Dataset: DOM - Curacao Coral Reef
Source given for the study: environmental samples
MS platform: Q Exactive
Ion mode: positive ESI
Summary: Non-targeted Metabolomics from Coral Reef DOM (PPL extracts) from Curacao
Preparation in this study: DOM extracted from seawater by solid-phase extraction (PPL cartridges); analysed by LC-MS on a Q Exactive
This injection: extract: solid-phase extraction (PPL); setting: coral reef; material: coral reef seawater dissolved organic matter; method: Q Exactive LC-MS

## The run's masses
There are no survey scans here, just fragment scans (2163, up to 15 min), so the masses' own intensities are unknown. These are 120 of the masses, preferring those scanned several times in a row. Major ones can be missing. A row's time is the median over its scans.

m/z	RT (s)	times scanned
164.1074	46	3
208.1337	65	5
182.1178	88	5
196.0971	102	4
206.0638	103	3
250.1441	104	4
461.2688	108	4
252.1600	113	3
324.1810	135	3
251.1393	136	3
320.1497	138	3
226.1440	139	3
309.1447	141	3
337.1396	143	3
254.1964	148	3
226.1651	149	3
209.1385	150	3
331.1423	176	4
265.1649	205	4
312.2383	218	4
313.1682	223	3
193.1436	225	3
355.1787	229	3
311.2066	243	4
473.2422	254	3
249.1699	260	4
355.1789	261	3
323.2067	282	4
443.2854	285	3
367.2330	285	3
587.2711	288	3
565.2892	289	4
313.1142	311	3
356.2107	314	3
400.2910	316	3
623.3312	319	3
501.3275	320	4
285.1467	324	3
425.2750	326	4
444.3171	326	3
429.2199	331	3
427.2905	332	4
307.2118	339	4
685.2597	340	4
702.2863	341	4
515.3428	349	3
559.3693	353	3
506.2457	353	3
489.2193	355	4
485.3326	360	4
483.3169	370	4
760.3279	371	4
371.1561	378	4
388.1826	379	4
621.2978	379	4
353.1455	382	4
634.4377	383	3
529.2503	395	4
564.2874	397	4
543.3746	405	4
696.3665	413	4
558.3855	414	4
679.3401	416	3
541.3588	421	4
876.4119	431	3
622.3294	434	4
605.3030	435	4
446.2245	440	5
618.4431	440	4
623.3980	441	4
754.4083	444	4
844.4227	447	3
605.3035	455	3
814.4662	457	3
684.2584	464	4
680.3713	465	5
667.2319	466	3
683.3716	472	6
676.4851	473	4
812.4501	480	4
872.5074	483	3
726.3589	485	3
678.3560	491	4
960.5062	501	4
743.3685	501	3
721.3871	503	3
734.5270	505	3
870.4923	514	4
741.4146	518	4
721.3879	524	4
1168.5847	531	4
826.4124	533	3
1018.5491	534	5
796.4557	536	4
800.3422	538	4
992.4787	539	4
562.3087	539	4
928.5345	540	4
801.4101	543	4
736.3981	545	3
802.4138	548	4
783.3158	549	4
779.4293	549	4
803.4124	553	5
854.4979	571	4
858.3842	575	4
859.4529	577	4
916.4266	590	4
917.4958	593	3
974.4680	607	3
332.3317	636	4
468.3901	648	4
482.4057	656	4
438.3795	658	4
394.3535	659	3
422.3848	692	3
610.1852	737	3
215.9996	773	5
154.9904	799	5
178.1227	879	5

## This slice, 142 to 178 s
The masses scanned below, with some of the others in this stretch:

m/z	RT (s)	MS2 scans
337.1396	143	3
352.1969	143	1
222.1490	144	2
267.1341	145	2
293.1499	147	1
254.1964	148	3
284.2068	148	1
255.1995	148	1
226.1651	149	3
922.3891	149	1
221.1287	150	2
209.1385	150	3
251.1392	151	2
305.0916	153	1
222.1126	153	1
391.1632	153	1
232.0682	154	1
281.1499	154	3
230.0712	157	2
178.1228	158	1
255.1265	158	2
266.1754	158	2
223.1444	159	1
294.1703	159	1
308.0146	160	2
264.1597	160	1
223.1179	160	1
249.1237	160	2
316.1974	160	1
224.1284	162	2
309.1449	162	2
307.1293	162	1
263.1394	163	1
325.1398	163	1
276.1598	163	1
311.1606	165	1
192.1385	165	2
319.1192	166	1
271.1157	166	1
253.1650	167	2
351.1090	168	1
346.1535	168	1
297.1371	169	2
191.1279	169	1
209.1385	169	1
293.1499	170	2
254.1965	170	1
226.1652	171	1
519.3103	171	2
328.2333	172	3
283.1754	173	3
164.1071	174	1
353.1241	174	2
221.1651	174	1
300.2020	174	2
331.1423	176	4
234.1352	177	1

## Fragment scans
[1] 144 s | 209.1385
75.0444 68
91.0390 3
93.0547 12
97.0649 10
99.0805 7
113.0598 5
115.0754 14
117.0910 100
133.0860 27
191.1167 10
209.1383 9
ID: The ion is C9H21O5+. Estimated probability 1.00.
Assigned peaks: 209.1383: C9H21O5+ precursor | 133.0860: C6H13O3+ (loss of C3H8O2) | 117.0910: C6H13O2+ (loss of C3H8O3) | 115.0754: C6H11O2+ | 113.0598: C6H9O2+ | 99.0805: C6H11O+ | 97.0649: C6H9O+ | 93.0547: C3H9O3+ (loss of C6H12O2) | 75.0444: C3H7O2+ (loss of C6H14O3)

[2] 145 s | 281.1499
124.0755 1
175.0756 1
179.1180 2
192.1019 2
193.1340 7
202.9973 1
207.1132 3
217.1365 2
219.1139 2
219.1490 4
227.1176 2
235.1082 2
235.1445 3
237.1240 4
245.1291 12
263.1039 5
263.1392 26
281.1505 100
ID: The ion is C14H21N2O4+. Estimated probability 0.97.
Assigned peaks: 281.1505: C14H21N2O4+ precursor | 263.1392: C14H19N2O3+ (loss of H2O) | 245.1291: C14H17N2O2+ (loss of 2 H2O) | 237.1240: C12H17N2O3+ (loss of C2H4O) | 235.1445: C13H19N2O2+ (loss of CH2O2) | 235.1082: C12H15N2O3+ (loss of C2H6O) | 227.1176: C14H15N2O+ (loss of 3 H2O) | 219.1490: C13H19N2O+ (loss of CH2O3) | 207.1132: C11H15N2O2+ (loss of C3H6O2) | 193.1340: C11H17N2O+ (loss of C3H4O3) | 192.1019: C11H14NO2+ (loss of C3H7NO2) | 179.1180: C10H15N2O+ (loss of C4H6O3) | 175.0756: C11H11O2+ (loss of C3H10N2O2) | 124.0755: C7H10NO+ (loss of C7H11NO3)

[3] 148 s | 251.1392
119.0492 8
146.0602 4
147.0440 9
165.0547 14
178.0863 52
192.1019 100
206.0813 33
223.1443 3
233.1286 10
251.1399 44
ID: The ion is C13H19N2O3+. Estimated probability 1.00.
Assigned peaks: 251.1399: C13H19N2O3+ precursor | 233.1286: C13H17N2O2+ (loss of H2O) | 206.0813: C11H12NO3+ (loss of C2H7N) | 192.1019: C11H14NO2+ (loss of C2H5NO) | 178.0863: C10H12NO2+ (loss of C3H7NO) | 165.0547: C9H9O3+ (loss of C4H10N2) | 147.0440: C9H7O2+ (loss of C4H12N2O) | 119.0492: C8H7O+ (loss of C5H12N2O2)

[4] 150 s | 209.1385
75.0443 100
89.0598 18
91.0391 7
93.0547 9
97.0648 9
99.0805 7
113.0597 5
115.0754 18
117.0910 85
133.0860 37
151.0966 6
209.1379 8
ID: The ion is C9H21O5+. Estimated probability 1.00. Likely class: Glycerolipids.
Assigned peaks: 209.1379: C9H21O5+ precursor | 151.0966: C6H15O4+ (loss of C3H6O) | 133.0860: C6H13O3+ (loss of C3H8O2) | 117.0910: C6H13O2+ (loss of C3H8O3) | 115.0754: C6H11O2+ | 113.0597: C6H9O2+ | 99.0805: C6H11O+ | 97.0648: C6H9O+ | 93.0547: C3H9O3+ (loss of C6H12O2) | 91.0391: C3H7O3+ (loss of C6H14O2) | 89.0598: C4H9O2+ (loss of C5H12O3) | 75.0443: C3H7O2+ (loss of C6H14O3)

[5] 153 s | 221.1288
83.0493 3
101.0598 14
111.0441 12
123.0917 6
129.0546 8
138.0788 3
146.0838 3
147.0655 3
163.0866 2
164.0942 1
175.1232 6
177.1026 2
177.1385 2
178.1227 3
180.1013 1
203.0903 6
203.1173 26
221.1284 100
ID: The ion is C12H17N2O2+. Estimated probability 0.99.
Assigned peaks: 221.1284: C12H17N2O2+ precursor | 203.1173: C12H15N2O+ (loss of H2O) | 180.1013: C10H14NO2+ (loss of C2H3N) | 178.1227: C11H16NO+ (loss of HNCO) | 177.1385: C11H17N2+ (loss of CO2) | 177.1026: C10H13N2O+ (loss of C2H4O) | 175.1232: C11H15N2+ (loss of CH2O2) | 163.0866: C9H11N2O+ (loss of C3H6O) | 146.0838: C9H10N2+• | 123.0917: C7H11N2+ (loss of C5H6O2) | 111.0441: C6H7O2+ (loss of C6H10N2) | 101.0598: C5H9O2+ (loss of C7H8N2) | 83.0493: C5H7O+ (loss of C7H10N2O)

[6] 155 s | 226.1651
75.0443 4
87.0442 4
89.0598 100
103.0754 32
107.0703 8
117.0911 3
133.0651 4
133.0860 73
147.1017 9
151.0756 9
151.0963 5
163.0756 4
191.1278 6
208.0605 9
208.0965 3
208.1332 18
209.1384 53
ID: Ion C9H24NO5+, likely [M+NH4]+ of C9H20O5; structure open. Estimated probability 0.99.
Assigned peaks: 209.1384: C9H21O5+ (loss of NH3) | 191.1278: C9H19O4+ (loss of H2O + NH3) | 151.0963: C6H15O4+ (loss of C3H9NO) | 147.1017: C7H15O3+ | 133.0860: C6H13O3+ | 107.0703: C4H11O3+ (loss of C5H13NO2) | 103.0754: C5H11O2+ | 89.0598: C4H9O2+

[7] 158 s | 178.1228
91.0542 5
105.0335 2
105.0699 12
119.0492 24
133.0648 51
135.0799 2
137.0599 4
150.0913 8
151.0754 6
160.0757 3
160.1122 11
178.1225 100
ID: The ion is C11H16NO+. Estimated probability 1.00.
Assigned peaks: 178.1225: C11H16NO+ precursor | 160.1122: C11H14N+ (loss of H2O) | 150.0913: C9H12NO+ (loss of C2H4) | 135.0799: C9H11O+ (loss of C2H5N) | 133.0648: C9H9O+ (loss of C2H7N) | 119.0492: C8H7O+ (loss of C3H9N) | 105.0699: C8H9+ (loss of C3H7NO) | 91.0542: C7H7+ (loss of C4H9NO)

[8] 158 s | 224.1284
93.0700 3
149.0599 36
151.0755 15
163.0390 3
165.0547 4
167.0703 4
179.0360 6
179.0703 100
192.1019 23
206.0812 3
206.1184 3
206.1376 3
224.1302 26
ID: The ion is C12H18NO3+. Estimated probability 1.00.
Assigned peaks: 224.1302: C12H18NO3+ precursor | 192.1019: C11H14NO2+ (loss of CH4O) | 179.0703: C10H11O3+ (loss of C2H7N) | 167.0703: C9H11O3+ (loss of C3H7N) | 151.0755: C9H11O2+ (loss of C3H7NO) | 149.0599: C9H9O2+ (loss of C3H9NO)

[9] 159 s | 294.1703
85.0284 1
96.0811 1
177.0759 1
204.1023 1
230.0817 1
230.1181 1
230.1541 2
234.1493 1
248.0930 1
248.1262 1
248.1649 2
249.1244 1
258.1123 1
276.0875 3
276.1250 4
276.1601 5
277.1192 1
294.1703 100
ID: The ion is C16H24NO4+. Estimated probability 1.00.
Assigned peaks: 294.1703: C16H24NO4+ precursor | 276.1601: C16H22NO3+ (loss of H2O) | 248.1649: C15H22NO2+ (loss of CH2O2) | 234.1493: C14H20NO2+ (loss of C2H4O2) | 230.1541: C15H20NO+ (loss of CH2O2 + H2O) | 230.1181: C14H16NO2+ | 204.1023: C12H14NO2+ (loss of C4H10O2) | 96.0811: C6H10N+ (loss of C10H14O4) | 85.0284: C4H5O2+

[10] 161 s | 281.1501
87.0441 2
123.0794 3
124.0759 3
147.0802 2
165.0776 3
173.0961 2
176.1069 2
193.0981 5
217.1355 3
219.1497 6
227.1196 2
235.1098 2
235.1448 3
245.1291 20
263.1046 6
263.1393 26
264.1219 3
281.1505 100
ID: The ion is C14H21N2O4+. Estimated probability 1.00.
Assigned peaks: 281.1505: C14H21N2O4+ precursor | 263.1393: C14H19N2O3+ (loss of H2O) | 245.1291: C14H17N2O2+ (loss of 2 H2O) | 235.1448: C13H19N2O2+ (loss of CH2O2) | 219.1497: C13H19N2O+ (loss of CH2O3) | 193.0981: C10H13N2O2+ (loss of C4H8O2) | 176.1069: C11H14NO+ (loss of C3H7NO3) | 173.0961: C12H13O+ (loss of C2H8N2O3) | 165.0776: C9H11NO2+• | 147.0802: C10H11O+ (loss of C4H10N2O3) | 124.0759: C7H10NO+ (loss of C7H11NO3) | 87.0441: C4H7O2+ (loss of C10H14N2O2)

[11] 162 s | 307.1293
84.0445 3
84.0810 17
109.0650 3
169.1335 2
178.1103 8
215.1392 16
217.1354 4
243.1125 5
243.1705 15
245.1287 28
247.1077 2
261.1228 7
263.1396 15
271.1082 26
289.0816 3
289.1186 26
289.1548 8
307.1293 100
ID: Tentative composition C15H19N2O5+. Estimated probability 0.77.
Assigned peaks: 307.1293: C15H19N2O5+ precursor | 289.1186: C15H17N2O4+ (loss of H2O) | 271.1082: C15H15N2O3+ (loss of 2 H2O) | 263.1396: C14H19N2O3+ (loss of CO2) | 261.1228: C14H17N2O3+ (loss of CH2O2) | 247.1077: C13H15N2O3+ (loss of C2H4O2) | 245.1287: C14H17N2O2+ (loss of CH2O3) | 243.1125: C14H15N2O2+ (loss of CH2O2 + H2O) | 178.1103: C10H14N2O+• | 109.0650: C7H9O+ (loss of C8H10N2O4) | 84.0810: C5H10N+ | 84.0445: C4H6NO+

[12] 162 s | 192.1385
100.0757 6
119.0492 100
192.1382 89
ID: The ion is C12H18NO+. Estimated probability 1.00.
Assigned peaks: 192.1382: C12H18NO+ precursor | 119.0492: C8H7O+ (loss of C4H11N) | 100.0757: C5H10NO+ (loss of C7H8)

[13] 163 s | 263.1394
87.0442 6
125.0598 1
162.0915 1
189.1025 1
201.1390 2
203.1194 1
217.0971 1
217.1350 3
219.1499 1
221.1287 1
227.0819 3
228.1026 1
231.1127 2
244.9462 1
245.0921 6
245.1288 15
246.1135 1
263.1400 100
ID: The ion is C14H19N2O3+. Estimated probability 0.99.
Assigned peaks: 263.1400: C14H19N2O3+ precursor | 246.1135: C14H16NO3+ (loss of NH3) | 245.1288: C14H17N2O2+ (loss of H2O) | 231.1127: C13H15N2O2+ (loss of CH4O) | 228.1026: C14H14NO2+ (loss of H2O + NH3) | 221.1287: C12H17N2O2+ (loss of C2H2O) | 219.1499: C13H19N2O+ (loss of CO2) | 217.0971: C12H13N2O2+ (loss of C2H6O) | 201.1390: C13H17N2+ (loss of CH2O3) | 189.1025: C11H13N2O+ (loss of C3H6O2) | 162.0915: C10H12NO+ (loss of C4H7NO2) | 125.0598: C7H9O2+ (loss of C7H10N2O) | 87.0442: C4H7O2+ (loss of C10H12N2O)

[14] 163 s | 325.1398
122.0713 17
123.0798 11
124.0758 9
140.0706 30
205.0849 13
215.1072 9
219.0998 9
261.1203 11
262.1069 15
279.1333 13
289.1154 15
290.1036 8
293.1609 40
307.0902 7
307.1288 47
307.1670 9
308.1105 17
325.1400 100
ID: The ion is C15H21N2O6+. Estimated probability 0.99.
Assigned peaks: 325.1400: C15H21N2O6+ precursor | 307.1288: C15H19N2O5+ (loss of H2O) | 279.1333: C14H19N2O4+ (loss of CH2O2) | 262.1069: C14H16NO4+ (loss of CH5NO2) | 215.1072: C14H15O2+ (loss of CH6N2O4) | 140.0706: C7H10NO2+ (loss of C8H11NO4) | 124.0758: C7H10NO+ | 123.0798: C8H11O+

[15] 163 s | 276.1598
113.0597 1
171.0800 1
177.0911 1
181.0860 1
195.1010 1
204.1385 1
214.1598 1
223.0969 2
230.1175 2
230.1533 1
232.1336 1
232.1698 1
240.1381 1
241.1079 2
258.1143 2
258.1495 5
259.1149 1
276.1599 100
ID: The ion is C16H22NO3+. Estimated probability 0.99.
Assigned peaks: 276.1599: C16H22NO3+ precursor | 258.1495: C16H20NO2+ (loss of H2O) | 240.1381: C16H18NO+ (loss of 2 H2O) | 232.1698: C15H22NO+ (loss of CO2) | 232.1336: C14H18NO2+ (loss of C2H4O) | 230.1533: C15H20NO+ (loss of CH2O2) | 230.1175: C14H16NO2+ (loss of C2H6O) | 214.1598: C15H20N+ (loss of CH2O3) | 204.1385: C13H18NO+ (loss of C3H4O2) | 195.1010: C11H15O3+ (loss of C5H7N) | 181.0860: C10H13O3+ (loss of C6H9N) | 177.0911: C11H13O2+ (loss of C5H9NO) | 171.0800: C12H11O+ (loss of C4H11NO2) | 113.0597: C6H9O2+ (loss of C10H13NO)

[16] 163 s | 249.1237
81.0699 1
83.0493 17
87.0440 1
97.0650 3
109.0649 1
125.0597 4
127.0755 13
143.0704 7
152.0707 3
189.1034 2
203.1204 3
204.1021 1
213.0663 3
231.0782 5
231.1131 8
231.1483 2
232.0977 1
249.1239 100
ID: The ion is C13H17N2O3+. Estimated probability 0.99.
Assigned peaks: 249.1239: C13H17N2O3+ precursor | 232.0977: C13H14NO3+ (loss of NH3) | 231.1131: C13H15N2O2+ (loss of H2O) | 204.1021: C12H14NO2+ (loss of CH3NO) | 152.0707: C8H10NO2+ (loss of C5H7NO) | 143.0704: C7H11O3+ (loss of C6H6N2) | 127.0755: C7H11O2+ (loss of C6H6N2O) | 125.0597: C7H9O2+ (loss of C6H8N2O) | 109.0649: C7H9O+ (loss of C6H8N2O2) | 97.0650: C6H9O+ (loss of C7H8N2O2) | 87.0440: C4H7O2+ (loss of C9H10N2O) | 83.0493: C5H7O+ (loss of C8H10N2O2) | 81.0699: C6H9+ (loss of C7H8N2O3)

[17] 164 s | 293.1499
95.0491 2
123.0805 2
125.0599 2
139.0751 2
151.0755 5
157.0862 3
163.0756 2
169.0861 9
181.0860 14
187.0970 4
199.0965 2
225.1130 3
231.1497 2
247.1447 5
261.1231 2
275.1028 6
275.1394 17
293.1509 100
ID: The ion is C15H21N2O4+. Estimated probability 0.99.
Assigned peaks: 293.1509: C15H21N2O4+ precursor | 275.1394: C15H19N2O3+ (loss of H2O) | 261.1231: C14H17N2O3+ (loss of CH4O) | 247.1447: C14H19N2O2+ (loss of CH2O2) | 231.1497: C14H19N2O+ (loss of CH2O3) | 225.1130: C12H17O4+ (loss of C3H4N2) | 199.0965: C10H15O4+ (loss of C5H6N2) | 187.0970: C9H15O4+ (loss of C6H6N2) | 181.0860: C10H13O3+ (loss of C5H8N2O) | 169.0861: C9H13O3+ (loss of C6H8N2O) | 163.0756: C10H11O2+ (loss of C5H10N2O2) | 157.0862: C8H13O3+ (loss of C7H8N2O) | 151.0755: C9H11O2+ (loss of C6H10N2O2) | 139.0751: C8H11O2+ (loss of C7H10N2O2) | 125.0599: C7H9O2+ (loss of C8H12N2O2) | 123.0805: C8H11O+ (loss of C7H10N2O3) | 95.0491: C6H7O+ (loss of C9H14N2O3)

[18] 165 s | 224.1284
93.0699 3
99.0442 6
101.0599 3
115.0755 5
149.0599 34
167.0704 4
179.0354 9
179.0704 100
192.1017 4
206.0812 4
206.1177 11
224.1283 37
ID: The ion is C12H18NO3+. Estimated probability 1.00.
Assigned peaks: 224.1283: C12H18NO3+ precursor | 206.1177: C12H16NO2+ (loss of H2O) | 179.0704: C10H11O3+ (loss of C2H7N) | 149.0599: C9H9O2+ (loss of C3H9NO) | 115.0755: C6H11O2+ (loss of C6H7NO) | 99.0442: C5H7O2+ (loss of C7H11NO)

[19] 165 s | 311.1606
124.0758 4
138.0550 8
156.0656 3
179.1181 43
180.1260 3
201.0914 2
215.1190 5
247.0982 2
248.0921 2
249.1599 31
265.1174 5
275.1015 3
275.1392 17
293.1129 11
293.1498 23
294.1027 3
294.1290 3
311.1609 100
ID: Tentative composition C15H23N2O5+. Estimated probability 0.65.
Assigned peaks: 311.1609: C15H23N2O5+ precursor | 293.1498: C15H21N2O4+ (loss of H2O) | 275.1392: C15H19N2O3+ (loss of 2 H2O) | 249.1599: C14H21N2O2+ (loss of CH2O3) | 248.0921: C13H14NO4+ | 201.0914: C13H13O2+ | 179.1181: C10H15N2O+ (loss of C5H8O4) | 156.0656: C7H10NO3+ (loss of C8H13NO2) | 138.0550: C7H8NO2+ (loss of C8H15NO3) | 124.0758: C7H10NO+ (loss of C8H13NO4)

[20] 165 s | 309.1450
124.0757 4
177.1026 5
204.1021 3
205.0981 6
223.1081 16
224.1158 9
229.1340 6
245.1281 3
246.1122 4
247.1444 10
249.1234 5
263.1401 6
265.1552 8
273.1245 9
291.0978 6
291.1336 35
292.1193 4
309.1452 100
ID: The ion is C15H21N2O5+. Estimated probability 0.99.
Assigned peaks: 309.1452: C15H21N2O5+ precursor | 291.1336: C15H19N2O4+ (loss of H2O) | 273.1245: C15H17N2O3+ (loss of 2 H2O) | 265.1552: C14H21N2O3+ (loss of CO2) | 263.1401: C14H19N2O3+ (loss of CH2O2) | 249.1234: C13H17N2O3+ (loss of C2H4O2) | 247.1444: C14H19N2O2+ (loss of CH2O3) | 246.1122: C14H16NO3+ (loss of CH5NO2) | 245.1281: C14H17N2O2+ (loss of CH2O2 + H2O) | 229.1340: C14H17N2O+ (loss of CH4O4) | 224.1158: C11H16N2O3+• | 223.1081: C11H15N2O3+ (loss of C4H6O2) | 205.0981: C11H13N2O2+ (loss of C4H8O3) | 204.1021: C12H14NO2+ (loss of C3H7NO3) | 177.1026: C10H13N2O+ (loss of C5H8O4) | 124.0757: C7H10NO+ (loss of C8H11NO4)

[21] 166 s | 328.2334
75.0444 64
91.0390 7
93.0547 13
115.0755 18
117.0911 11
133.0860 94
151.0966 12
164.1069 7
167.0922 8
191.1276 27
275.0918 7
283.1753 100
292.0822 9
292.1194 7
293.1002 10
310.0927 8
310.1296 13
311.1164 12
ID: Ion C14H34NO7+, likely [M+NH4]+ of C14H30O7; structure open. Estimated probability 0.95.
Assigned peaks: 283.1753: C12H27O7+ (loss of C2H7N) | 167.0922: C6H15O5+ (loss of C8H19NO2) | 164.1069: C10H14NO+ | 151.0966: C6H15O4+ (loss of C8H19NO3) | 133.0860: C6H13O3+ | 117.0911: C6H13O2+ | 115.0755: C6H11O2+ | 93.0547: C3H9O3+ | 91.0390: C3H7O3+ | 75.0444: C3H7O2+

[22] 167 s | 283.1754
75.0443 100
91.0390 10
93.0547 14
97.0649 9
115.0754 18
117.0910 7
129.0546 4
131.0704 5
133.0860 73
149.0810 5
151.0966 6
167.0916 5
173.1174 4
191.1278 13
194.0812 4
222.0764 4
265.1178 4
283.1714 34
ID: Ion C12H27O7+, likely [M+H]+ of C12H26O7; structure open. Estimated probability 0.99.
Assigned peaks: 191.1278: C9H19O4+ (loss of C3H8O3) | 167.0916: C6H15O5+ (loss of C6H12O2) | 151.0966: C6H15O4+ (loss of C6H12O3) | 149.0810: C6H13O4+ (loss of C6H14O3) | 133.0860: C6H13O3+ (loss of C6H14O4) | 131.0704: C6H11O3+ | 117.0910: C6H13O2+ (loss of C6H14O5) | 115.0754: C6H11O2+ | 97.0649: C6H9O+ | 93.0547: C3H9O3+ (loss of C9H18O4) | 91.0390: C3H7O3+ (loss of C9H20O4) | 75.0443: C3H7O2+

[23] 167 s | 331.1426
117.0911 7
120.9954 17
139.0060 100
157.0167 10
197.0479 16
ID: Ion C12H27O8S+, likely [M+H]+ of C12H26O8S; structure open. Estimated probability 0.92.
Assigned peaks: 197.0479: C6H13O5S+ (loss of C6H14O3) | 157.0167: C3H9O5S+ (loss of C9H18O3) | 139.0060: C3H7O4S+ (loss of C9H20O4) | 120.9954: C3H5O3S+ | 117.0911: C6H13O2+
Chance of each structure for C12H26O8S [M+H]+: 6% CC(O)COC(C)COC(C)COCC(O)CS(=O)(=O)O (in silico) | 6% CC(CO)OCC(C)OCC(C)OCC(O)CS(=O)(=O)O (in silico) | 88% not listed

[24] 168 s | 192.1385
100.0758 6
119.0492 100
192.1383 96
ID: The ion is C12H18NO+. Estimated probability 1.00.
Assigned peaks: 192.1383: C12H18NO+ precursor | 119.0492: C8H7O+ (loss of C4H11N) | 100.0758: C5H10NO+ (loss of C7H8)

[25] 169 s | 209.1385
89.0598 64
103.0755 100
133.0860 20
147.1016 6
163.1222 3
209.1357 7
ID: The ion is C9H21O5+. Estimated probability 1.00.
Assigned peaks: 147.1016: C7H15O3+ (loss of C2H6O2) | 133.0860: C6H13O3+ (loss of C3H8O2) | 103.0755: C5H11O2+ (loss of C4H10O3) | 89.0598: C4H9O2+ (loss of C5H12O3)

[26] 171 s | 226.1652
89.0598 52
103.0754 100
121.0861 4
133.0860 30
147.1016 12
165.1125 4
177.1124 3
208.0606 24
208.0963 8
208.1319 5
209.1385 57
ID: [M+NH4]+ of C9H20O5, probably COCCOCCOCCOCCO. Estimated probability 0.71. Likely class: Organooxygen compounds.
Assigned peaks: 209.1385: C9H21O5+ (loss of NH3) | 147.1016: C7H15O3+ (*CCOCCOCCOC) | 133.0860: C6H13O3+ | 103.0754: C5H11O2+ (*CCOCCOC) | 89.0598: C4H9O2+
Chance of each structure for C9H20O5 [M+NH4]+: 71% COCCOCCOCCOCCO | 29% not listed

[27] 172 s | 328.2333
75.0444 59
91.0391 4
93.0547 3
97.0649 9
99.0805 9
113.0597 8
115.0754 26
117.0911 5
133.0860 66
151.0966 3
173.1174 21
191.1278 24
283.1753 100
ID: Ion C14H34NO7+, likely [M+NH4]+ of C14H30O7; structure open. Estimated probability 0.97.
Assigned peaks: 283.1753: C12H27O7+ (loss of C2H7N) | 173.1174: C9H17O3+ | 133.0860: C6H13O3+ | 117.0911: C6H13O2+ | 115.0754: C6H11O2+ | 113.0597: C6H9O2+ | 99.0805: C6H11O+ | 97.0649: C6H9O+ | 75.0444: C3H7O2+

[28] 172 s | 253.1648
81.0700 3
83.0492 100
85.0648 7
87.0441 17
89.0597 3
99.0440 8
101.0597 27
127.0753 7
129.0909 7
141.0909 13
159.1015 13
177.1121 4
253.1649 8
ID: The ion is C11H25O6+. Estimated probability 0.97.
Assigned peaks: 253.1649: C11H25O6+ precursor | 159.1015: C8H15O3+ | 141.0909: C8H13O2+ | 129.0909: C7H13O2+ | 127.0753: C7H11O2+ | 101.0597: C5H9O2+ | 99.0440: C5H7O2+ | 87.0441: C4H7O2+ | 85.0648: C5H9O+ | 83.0492: C5H7O+

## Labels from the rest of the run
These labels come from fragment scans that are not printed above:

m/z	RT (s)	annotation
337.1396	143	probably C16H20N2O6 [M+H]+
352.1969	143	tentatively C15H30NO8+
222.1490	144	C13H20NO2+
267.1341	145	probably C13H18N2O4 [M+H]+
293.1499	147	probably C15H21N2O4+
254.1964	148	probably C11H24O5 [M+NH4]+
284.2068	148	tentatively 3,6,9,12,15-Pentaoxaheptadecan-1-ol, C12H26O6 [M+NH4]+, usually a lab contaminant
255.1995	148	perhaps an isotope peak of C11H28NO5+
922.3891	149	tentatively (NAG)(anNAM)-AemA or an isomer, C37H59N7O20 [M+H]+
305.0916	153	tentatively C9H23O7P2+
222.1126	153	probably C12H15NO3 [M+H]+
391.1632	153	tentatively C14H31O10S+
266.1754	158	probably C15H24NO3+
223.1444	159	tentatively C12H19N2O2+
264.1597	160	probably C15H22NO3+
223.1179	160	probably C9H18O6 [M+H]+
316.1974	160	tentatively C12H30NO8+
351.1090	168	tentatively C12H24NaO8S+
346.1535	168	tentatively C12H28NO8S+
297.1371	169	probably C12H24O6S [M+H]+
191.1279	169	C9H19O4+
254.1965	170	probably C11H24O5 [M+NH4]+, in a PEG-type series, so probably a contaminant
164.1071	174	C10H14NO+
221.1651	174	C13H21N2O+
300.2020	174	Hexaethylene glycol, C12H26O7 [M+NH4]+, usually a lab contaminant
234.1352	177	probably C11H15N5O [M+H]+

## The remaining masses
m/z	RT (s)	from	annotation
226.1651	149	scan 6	probably C9H20O5 [M+NH4]+
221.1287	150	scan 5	C12H17N2O2+
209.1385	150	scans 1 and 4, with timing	probably [M+H]+ of the molecule that gives 226.1651 (C9H20O5)
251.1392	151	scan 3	C13H19N2O3+
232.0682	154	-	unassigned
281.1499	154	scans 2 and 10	C14H21N2O4+
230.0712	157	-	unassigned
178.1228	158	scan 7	C11H16NO+
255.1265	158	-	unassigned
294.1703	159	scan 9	C16H24NO4+
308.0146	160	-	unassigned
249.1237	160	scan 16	C13H17N2O3+
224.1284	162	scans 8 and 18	C12H18NO3+
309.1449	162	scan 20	C15H21N2O5+
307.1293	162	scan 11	tentatively C15H19N2O5+
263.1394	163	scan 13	C14H19N2O3+
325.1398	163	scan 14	C15H21N2O6+
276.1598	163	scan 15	C16H22NO3+
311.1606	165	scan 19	tentatively C15H23N2O5+
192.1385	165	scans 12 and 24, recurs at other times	C12H18NO+ (perhaps background, or a peak's tail)
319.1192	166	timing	probably [M+Na]+ of the molecule that gives 297.1371 (C12H24O6S)
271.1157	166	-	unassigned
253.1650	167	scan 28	C11H25O6+, in a PEG-type series, so probably a contaminant
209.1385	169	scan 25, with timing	probably [M+H]+ of the molecule that gives 226.1652 (likely COCCOCCOCCOCCO), usually a lab contaminant
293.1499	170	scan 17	C15H21N2O4+
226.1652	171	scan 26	likely COCCOCCOCCOCCO, C9H20O5 [M+NH4]+, usually a lab contaminant
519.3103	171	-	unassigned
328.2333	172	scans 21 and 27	probably C14H30O7 [M+NH4]+
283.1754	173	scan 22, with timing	probably [M+H]+ of the molecule that gives 300.2020 (Hexaethylene glycol), usually a lab contaminant
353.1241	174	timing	probably [M+Na]+ of the molecule that gives 331.1423 (C12H26O8S)
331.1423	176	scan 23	probably C12H26O8S [M+H]+

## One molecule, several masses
- At 149 s, 2 masses probably come from one molecule, C9H20O5: 226.1651 [M+NH4]+ and 209.1385 [M+H]+.
- At 169 s, 2 masses probably come from one molecule, C12H24O6S: 297.1371 [M+H]+ and 319.1192 [M+Na]+.
- At 171 s, 2 masses probably come from one molecule, likely COCCOCCOCCOCCO (C9H20O5), usually a lab contaminant: 226.1652 [M+NH4]+ and 209.1385 [M+H]+.
- At 174 s, 2 masses probably come from one molecule, Hexaethylene glycol (C12H26O7), usually a lab contaminant: 300.2020 [M+NH4]+ and 283.1754 [M+H]+.
- At 176 s, 2 masses probably come from one molecule, C12H26O8S: 331.1423 [M+H]+ and 353.1241 [M+Na]+.